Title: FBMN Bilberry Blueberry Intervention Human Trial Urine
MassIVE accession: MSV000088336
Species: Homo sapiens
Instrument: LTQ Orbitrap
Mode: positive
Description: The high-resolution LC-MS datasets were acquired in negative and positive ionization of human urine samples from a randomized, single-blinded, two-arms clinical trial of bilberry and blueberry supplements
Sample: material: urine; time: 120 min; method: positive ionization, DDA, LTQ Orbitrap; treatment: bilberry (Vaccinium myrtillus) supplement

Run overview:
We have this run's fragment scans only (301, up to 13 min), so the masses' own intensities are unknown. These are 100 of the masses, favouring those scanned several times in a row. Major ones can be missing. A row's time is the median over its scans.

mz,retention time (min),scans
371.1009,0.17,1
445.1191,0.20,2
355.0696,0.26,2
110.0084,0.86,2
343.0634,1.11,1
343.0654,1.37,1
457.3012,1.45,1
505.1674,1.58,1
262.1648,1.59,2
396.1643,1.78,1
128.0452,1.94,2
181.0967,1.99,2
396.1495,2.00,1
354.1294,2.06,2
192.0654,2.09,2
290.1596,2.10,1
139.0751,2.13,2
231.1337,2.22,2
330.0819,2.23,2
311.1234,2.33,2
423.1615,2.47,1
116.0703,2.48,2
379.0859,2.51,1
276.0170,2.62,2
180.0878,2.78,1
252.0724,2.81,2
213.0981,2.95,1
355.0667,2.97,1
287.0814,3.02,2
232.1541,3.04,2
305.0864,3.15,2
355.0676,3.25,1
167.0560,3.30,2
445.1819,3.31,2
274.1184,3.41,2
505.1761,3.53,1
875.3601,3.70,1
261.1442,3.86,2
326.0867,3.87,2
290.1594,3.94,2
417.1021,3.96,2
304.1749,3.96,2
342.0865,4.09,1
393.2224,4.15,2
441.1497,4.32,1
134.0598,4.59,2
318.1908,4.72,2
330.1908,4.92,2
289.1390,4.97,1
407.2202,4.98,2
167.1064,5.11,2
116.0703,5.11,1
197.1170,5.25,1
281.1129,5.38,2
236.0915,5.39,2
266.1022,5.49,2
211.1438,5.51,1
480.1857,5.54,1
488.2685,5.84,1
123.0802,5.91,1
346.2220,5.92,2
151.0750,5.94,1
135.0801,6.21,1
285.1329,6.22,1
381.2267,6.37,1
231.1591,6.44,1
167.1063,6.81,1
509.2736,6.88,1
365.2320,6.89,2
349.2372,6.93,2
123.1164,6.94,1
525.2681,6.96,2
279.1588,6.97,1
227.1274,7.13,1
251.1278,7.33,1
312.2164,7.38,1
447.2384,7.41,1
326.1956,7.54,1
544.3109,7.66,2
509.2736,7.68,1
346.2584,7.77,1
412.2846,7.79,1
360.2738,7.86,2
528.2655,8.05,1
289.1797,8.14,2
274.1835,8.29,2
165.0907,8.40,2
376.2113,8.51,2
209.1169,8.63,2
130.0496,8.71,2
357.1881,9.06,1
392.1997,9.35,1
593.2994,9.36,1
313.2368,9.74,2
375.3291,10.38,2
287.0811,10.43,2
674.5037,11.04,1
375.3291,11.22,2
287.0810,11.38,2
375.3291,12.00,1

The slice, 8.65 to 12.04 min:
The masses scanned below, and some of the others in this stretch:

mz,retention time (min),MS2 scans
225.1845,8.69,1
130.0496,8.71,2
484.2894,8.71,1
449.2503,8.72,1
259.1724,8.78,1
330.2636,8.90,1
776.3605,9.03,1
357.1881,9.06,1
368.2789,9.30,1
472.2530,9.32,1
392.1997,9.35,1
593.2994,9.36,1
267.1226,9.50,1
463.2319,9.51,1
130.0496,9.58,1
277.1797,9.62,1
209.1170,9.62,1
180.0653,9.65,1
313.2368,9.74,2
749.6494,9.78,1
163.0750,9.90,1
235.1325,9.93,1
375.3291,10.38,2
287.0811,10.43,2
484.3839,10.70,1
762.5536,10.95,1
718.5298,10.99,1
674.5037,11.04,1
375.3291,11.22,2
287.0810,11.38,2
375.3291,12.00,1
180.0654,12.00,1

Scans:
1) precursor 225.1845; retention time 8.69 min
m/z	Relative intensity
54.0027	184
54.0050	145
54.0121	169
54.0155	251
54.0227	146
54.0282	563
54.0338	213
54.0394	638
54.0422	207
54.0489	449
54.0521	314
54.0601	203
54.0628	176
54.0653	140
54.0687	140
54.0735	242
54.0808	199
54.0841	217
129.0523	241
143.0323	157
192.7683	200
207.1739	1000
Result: Best ion formula, uncertain: C14H25O2+. Some main peaks are unassigned, so the spectrum may be mixed.

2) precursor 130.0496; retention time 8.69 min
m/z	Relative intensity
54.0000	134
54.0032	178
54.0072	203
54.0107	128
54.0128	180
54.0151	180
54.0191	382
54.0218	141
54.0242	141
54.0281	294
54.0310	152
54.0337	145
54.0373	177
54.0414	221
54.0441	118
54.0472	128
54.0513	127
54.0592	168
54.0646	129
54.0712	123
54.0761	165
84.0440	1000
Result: The ion is C5H8NO3+. A better scan would help confirm this. Some main peaks are unassigned, so the spectrum may be mixed.

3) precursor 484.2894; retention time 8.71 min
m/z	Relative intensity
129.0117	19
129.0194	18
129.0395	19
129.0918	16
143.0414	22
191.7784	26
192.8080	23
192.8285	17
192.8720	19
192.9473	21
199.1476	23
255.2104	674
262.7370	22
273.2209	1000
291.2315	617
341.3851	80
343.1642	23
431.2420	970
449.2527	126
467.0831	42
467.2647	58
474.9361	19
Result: [M+NH4]+ of C25H38O8; a weak lead is Androsterone glucuronide, CC12CCC3C(CCC4CC(OC5OC(C(=O)O)C(O)C(O)C5O)CCC43C)C1CCC2=O or something close to it. Likely class: Steroids and steroid derivatives.
Annotated peaks: 255.2104 C19H27+; 273.2209 C19H29O+; 291.2315 C19H31O2+ (C6H11NO6 lost); 431.2420 C25H35O6+ (2 H2O + NH3 lost); 449.2527 C25H37O7+ (H2O + NH3 lost)

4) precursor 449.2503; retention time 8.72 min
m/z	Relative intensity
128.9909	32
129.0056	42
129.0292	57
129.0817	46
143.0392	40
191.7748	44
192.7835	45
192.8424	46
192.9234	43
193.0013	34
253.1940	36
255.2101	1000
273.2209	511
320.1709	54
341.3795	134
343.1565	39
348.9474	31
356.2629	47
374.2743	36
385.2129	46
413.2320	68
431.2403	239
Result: Mass differences fit H2O to 431.2403. No formula scored well. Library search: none.

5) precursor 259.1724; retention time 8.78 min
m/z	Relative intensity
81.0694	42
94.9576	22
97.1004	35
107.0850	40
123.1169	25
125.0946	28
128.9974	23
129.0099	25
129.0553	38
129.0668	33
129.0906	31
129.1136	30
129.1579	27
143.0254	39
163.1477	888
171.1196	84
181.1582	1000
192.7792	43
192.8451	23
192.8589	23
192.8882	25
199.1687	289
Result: The ion is best explained as C14H27O2S+.
Annotated peaks: 81.0694 C6H9+ (C8H18O2S lost); 107.0850 C8H11+; 163.1477 C12H19+; 171.1196 C10H19S+ (C4H8O2 lost); 181.1582 C12H21O+ (C2H6OS lost); 199.1687 C12H23O2+ (C2H4S lost)

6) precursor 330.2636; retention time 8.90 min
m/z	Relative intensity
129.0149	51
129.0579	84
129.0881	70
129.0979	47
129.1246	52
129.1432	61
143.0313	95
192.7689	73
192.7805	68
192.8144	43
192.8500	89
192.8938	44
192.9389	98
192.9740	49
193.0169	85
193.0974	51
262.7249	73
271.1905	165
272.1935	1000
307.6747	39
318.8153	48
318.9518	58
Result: Best ion formula, uncertain: C18H36NO4+. Some main peaks are unassigned, so the spectrum may be mixed.

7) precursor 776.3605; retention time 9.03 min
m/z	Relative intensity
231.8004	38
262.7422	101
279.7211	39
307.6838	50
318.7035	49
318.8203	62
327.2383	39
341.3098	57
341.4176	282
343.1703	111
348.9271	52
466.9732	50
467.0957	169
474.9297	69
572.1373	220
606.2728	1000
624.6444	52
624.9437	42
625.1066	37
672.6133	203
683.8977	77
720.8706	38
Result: [M+H]+ of C40H53N7O5S2; best candidate, uncertain: Cobicistat, CC(C)c1nc(CN(C)C(=O)NC(CCN2CCOCC2)C(=O)NC(CCC(Cc2ccccc2)NC(=O)OCc2cncs2)Cc2ccccc2)cs1. Likely class: Carboxylic acids and derivatives.
Structure candidates for C40H53N7O5S2 [M+H]+, most likely first: Cobicistat, CC(C)c1nc(CN(C)C(=O)NC(CCN2CCOCC2)C(=O)NC(CCC(Cc2ccccc2)NC(=O)OCc2cncs2)Cc2ccccc2)cs1 (0.62); CC(C)c1nc(CN(C)C(=O)NC(CCN2CCC(O)C2)C(=O)NC(CCC(Cc2ccccc2)NC(=O)OCc2cncs2)Cc2ccccc2)cs1 (0.04); none of these (0.34)
Annotated peaks: 606.2728 C32H40N5O5S+ (C8H14N2S lost)

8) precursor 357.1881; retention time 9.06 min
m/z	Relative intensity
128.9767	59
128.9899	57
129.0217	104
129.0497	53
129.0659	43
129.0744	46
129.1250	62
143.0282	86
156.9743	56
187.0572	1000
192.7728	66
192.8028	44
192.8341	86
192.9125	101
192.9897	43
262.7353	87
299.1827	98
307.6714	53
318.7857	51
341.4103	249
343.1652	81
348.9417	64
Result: Best ion formula, uncertain: C16H30NaO7+.
Annotated peaks: 156.9743 C3H2NaO6+; 187.0572 C6H12NaO5+ (C10H18O2 lost); 299.1827 C14H28NaO5+ (C2H2O2 lost)

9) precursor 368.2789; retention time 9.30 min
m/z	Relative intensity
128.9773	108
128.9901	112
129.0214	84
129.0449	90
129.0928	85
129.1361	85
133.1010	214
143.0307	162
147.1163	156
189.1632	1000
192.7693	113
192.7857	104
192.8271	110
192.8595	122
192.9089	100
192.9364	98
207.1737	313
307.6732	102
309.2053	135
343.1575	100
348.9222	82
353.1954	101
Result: The ion is C21H38NO4+.
Annotated peaks: 133.1010 C10H13+; 147.1163 C11H15+; 189.1632 C14H21+ (C7H17NO4 lost); 207.1737 C14H23O+ (C7H15NO3 lost); 309.2053 C18H29O4+ (C3H9N lost)

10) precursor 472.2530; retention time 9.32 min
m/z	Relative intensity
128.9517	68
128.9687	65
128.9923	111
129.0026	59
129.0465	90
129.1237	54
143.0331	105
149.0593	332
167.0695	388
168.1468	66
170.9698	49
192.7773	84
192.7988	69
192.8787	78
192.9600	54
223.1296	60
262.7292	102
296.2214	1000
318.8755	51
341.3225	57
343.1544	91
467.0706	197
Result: Best ion formula, uncertain: C23H38NO9+.
Annotated peaks: 149.0593 C9H9O2+; 167.0695 C9H11O3+; 296.2214 C17H30NO3+ (C6H8O6 lost); 343.1544 C20H23O5+

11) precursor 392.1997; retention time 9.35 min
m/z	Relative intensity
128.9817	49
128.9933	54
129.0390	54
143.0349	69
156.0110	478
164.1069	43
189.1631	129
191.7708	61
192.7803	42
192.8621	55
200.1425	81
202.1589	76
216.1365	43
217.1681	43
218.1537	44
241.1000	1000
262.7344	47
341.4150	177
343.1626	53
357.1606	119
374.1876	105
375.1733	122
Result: [M+H]+ of C20H29N3O3S; a weak lead is CC(C)CN(CC(O)C(N)Cc1ccccc1)S(=O)(=O)c1ccc(N)cc1 or something close to it. Likely class: Benzene and substituted derivatives.
Structure candidates for C20H29N3O3S [M+H]+, most likely first: CC(C)CN(CC(O)C(N)Cc1ccccc1)S(=O)(=O)c1ccc(N)cc1 (0.39); none of these (0.61)
Annotated peaks: 156.0110 C6H6NO2S+; 164.1069 C10H14NO+; 189.1631 C14H21+; 200.1425 C14H18N+ (C6H12N2O3S lost); 202.1589 C14H20N+ (C6H10N2O3S lost); 218.1537 C14H20NO+ (C6H10N2O2S lost); 241.1000 C11H17N2O2S+ (C9H13NO lost); 374.1876 C20H28N3O2S+ (H2O lost); 375.1733 C20H27N2O3S+ (NH3 lost)

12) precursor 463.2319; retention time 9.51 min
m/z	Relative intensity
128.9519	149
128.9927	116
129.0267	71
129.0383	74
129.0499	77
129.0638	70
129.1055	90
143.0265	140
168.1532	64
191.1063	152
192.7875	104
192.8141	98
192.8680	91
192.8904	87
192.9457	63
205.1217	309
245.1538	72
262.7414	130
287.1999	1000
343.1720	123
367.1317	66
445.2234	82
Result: C25H35O8+; most likely C25H34O8 as [M+H]+. No structure assigned.
Annotated peaks: 191.1063 C12H15O2+; 205.1217 C13H17O2+; 245.1538 C16H21O2+; 287.1999 C19H27O2+ (C6H8O6 lost)

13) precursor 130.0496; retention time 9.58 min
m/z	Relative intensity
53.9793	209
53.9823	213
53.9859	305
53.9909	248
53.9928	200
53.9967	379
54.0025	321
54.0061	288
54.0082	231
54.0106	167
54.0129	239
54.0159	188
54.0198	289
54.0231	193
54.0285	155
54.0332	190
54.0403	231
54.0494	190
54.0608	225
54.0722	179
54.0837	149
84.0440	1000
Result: The ion is C5H8NO3+. A better scan would help confirm this. Some main peaks are unassigned, so the spectrum may be mixed.

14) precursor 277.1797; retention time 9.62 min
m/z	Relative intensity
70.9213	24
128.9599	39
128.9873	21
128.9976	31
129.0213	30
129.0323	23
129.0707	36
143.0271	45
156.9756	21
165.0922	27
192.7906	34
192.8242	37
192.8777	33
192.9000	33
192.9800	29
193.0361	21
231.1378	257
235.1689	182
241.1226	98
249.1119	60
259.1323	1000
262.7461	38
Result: Best ion formula, uncertain: C17H25O3+. A better scan would help confirm this. Some main peaks are unassigned, so the spectrum may be mixed.

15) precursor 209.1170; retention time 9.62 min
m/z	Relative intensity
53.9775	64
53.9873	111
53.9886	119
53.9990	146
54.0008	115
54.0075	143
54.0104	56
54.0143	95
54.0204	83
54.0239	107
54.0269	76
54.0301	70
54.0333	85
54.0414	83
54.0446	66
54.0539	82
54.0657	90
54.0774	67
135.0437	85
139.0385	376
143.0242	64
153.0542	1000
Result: The ion is C12H17O3+. A better scan would help confirm this.
Structure candidates for C12H16O3 [M+H]+, most likely first: Primin, CCCCCC1=CC(=O)C=C(OC)C1=O (0.16); none of these (0.84)
Annotated peaks: 135.0437 C8H7O2+ (C4H10O lost); 139.0385 C7H7O3+ (C5H10 lost); 153.0542 C8H9O3+ (C4H8 lost)

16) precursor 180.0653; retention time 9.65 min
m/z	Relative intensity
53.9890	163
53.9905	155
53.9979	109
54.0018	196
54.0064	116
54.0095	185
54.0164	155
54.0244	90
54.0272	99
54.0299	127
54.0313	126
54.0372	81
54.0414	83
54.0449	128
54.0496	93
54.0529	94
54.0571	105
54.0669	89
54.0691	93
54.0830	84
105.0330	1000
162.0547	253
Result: [M+H]+ of C9H9NO3; best candidate, uncertain: Hippuric acid, O=C(O)CNC(=O)c1ccccc1. Likely class: Benzene and substituted derivatives. A better scan would help confirm this.
Structure candidates for C9H9NO3 [M+H]+, most likely first: Hippuric acid, O=C(O)CNC(=O)c1ccccc1 (0.59); none of these (0.41)
Annotated peaks: 53.9979 C2NO+ (C7H10O2 lost); 105.0330 C7H5O+ (C2H5NO2 lost); 162.0547 C9H8NO2+ (H2O lost)

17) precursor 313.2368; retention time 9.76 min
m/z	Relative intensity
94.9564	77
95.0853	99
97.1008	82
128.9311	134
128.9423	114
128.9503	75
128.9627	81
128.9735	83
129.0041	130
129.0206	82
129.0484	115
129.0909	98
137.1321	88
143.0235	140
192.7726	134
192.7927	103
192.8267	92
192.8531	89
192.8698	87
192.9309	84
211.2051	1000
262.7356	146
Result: Best ion formula, uncertain: C18H33O4+. Some main peaks are unassigned, so the spectrum may be mixed.

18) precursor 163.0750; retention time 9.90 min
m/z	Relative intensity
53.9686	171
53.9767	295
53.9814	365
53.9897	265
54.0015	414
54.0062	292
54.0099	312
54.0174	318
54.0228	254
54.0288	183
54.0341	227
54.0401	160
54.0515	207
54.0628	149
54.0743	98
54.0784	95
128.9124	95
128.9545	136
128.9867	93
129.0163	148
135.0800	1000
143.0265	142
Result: Best ion formula, uncertain: C10H11O2+. Some main peaks are unassigned, so the spectrum may be mixed.

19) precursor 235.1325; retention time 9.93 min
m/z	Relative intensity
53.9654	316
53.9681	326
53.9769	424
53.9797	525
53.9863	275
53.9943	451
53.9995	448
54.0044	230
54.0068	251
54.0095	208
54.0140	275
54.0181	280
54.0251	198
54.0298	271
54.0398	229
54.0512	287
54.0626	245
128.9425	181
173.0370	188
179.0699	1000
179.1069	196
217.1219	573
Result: C14H19O3+; most likely C14H18O3 as [M+H]+. No structure assigned. Some main peaks are unassigned, so the spectrum may be mixed.

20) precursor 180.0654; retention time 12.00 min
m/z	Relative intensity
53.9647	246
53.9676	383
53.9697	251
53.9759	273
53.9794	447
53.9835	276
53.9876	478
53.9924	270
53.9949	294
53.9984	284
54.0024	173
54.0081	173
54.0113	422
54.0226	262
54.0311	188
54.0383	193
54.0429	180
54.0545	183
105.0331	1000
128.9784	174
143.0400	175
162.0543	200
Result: [M+H]+ of C9H9NO3; a weak lead is Hippuric acid, O=C(O)CNC(=O)c1ccccc1 or something close to it. Some main peaks are unassigned, so the spectrum may be mixed.

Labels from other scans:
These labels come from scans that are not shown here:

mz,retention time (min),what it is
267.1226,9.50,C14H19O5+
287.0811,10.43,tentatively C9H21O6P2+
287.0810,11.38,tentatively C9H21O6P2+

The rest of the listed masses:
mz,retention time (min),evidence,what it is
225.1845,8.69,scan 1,tentatively C14H25O2+ (the spectrum may be mixed)
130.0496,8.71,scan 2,probably C5H8NO3+ (the spectrum may be mixed)
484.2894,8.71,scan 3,"tentatively Androsterone glucuronide or an isomer, C25H38O8 [M+NH4]+"
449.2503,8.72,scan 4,unlabelled
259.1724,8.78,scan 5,C14H27O2S+
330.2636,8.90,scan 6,tentatively C18H36NO4+ (the spectrum may be mixed)
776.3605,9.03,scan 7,"tentatively Cobicistat, C40H53N7O5S2 [M+H]+"
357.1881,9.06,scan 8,tentatively C16H30NaO7+
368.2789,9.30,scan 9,C21H38NO4+
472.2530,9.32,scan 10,tentatively C23H38NO9+
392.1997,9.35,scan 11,"tentatively CC(C)CN(CC(O)C(N)Cc1ccccc1)S(=O)(=O)c1ccc(N)cc1 or an isomer, C20H29N3O3S [M+H]+"
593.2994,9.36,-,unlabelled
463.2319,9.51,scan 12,probably C25H34O8 [M+H]+
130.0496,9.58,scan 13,probably C5H8NO3+ (the spectrum may be mixed)
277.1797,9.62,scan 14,tentatively C17H25O3+ (the spectrum may be mixed)
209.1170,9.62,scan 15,probably C12H17O3+
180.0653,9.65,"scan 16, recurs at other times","tentatively Hippuric acid, C9H9NO3 [M+H]+ (perhaps background, or a peak's tail)"
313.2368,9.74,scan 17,tentatively C18H33O4+ (the spectrum may be mixed)
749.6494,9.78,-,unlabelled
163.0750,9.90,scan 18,tentatively C10H11O2+ (the spectrum may be mixed)
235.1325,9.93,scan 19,probably C14H18O3 [M+H]+ (the spectrum may be mixed)
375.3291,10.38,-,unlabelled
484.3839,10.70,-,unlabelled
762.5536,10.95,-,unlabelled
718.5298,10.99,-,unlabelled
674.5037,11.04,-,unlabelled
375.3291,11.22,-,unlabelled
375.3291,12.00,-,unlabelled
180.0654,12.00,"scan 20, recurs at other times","tentatively Hippuric acid or an isomer, C9H9NO3 [M+H]+ (the spectrum may be mixed) (perhaps background, or a peak's tail)"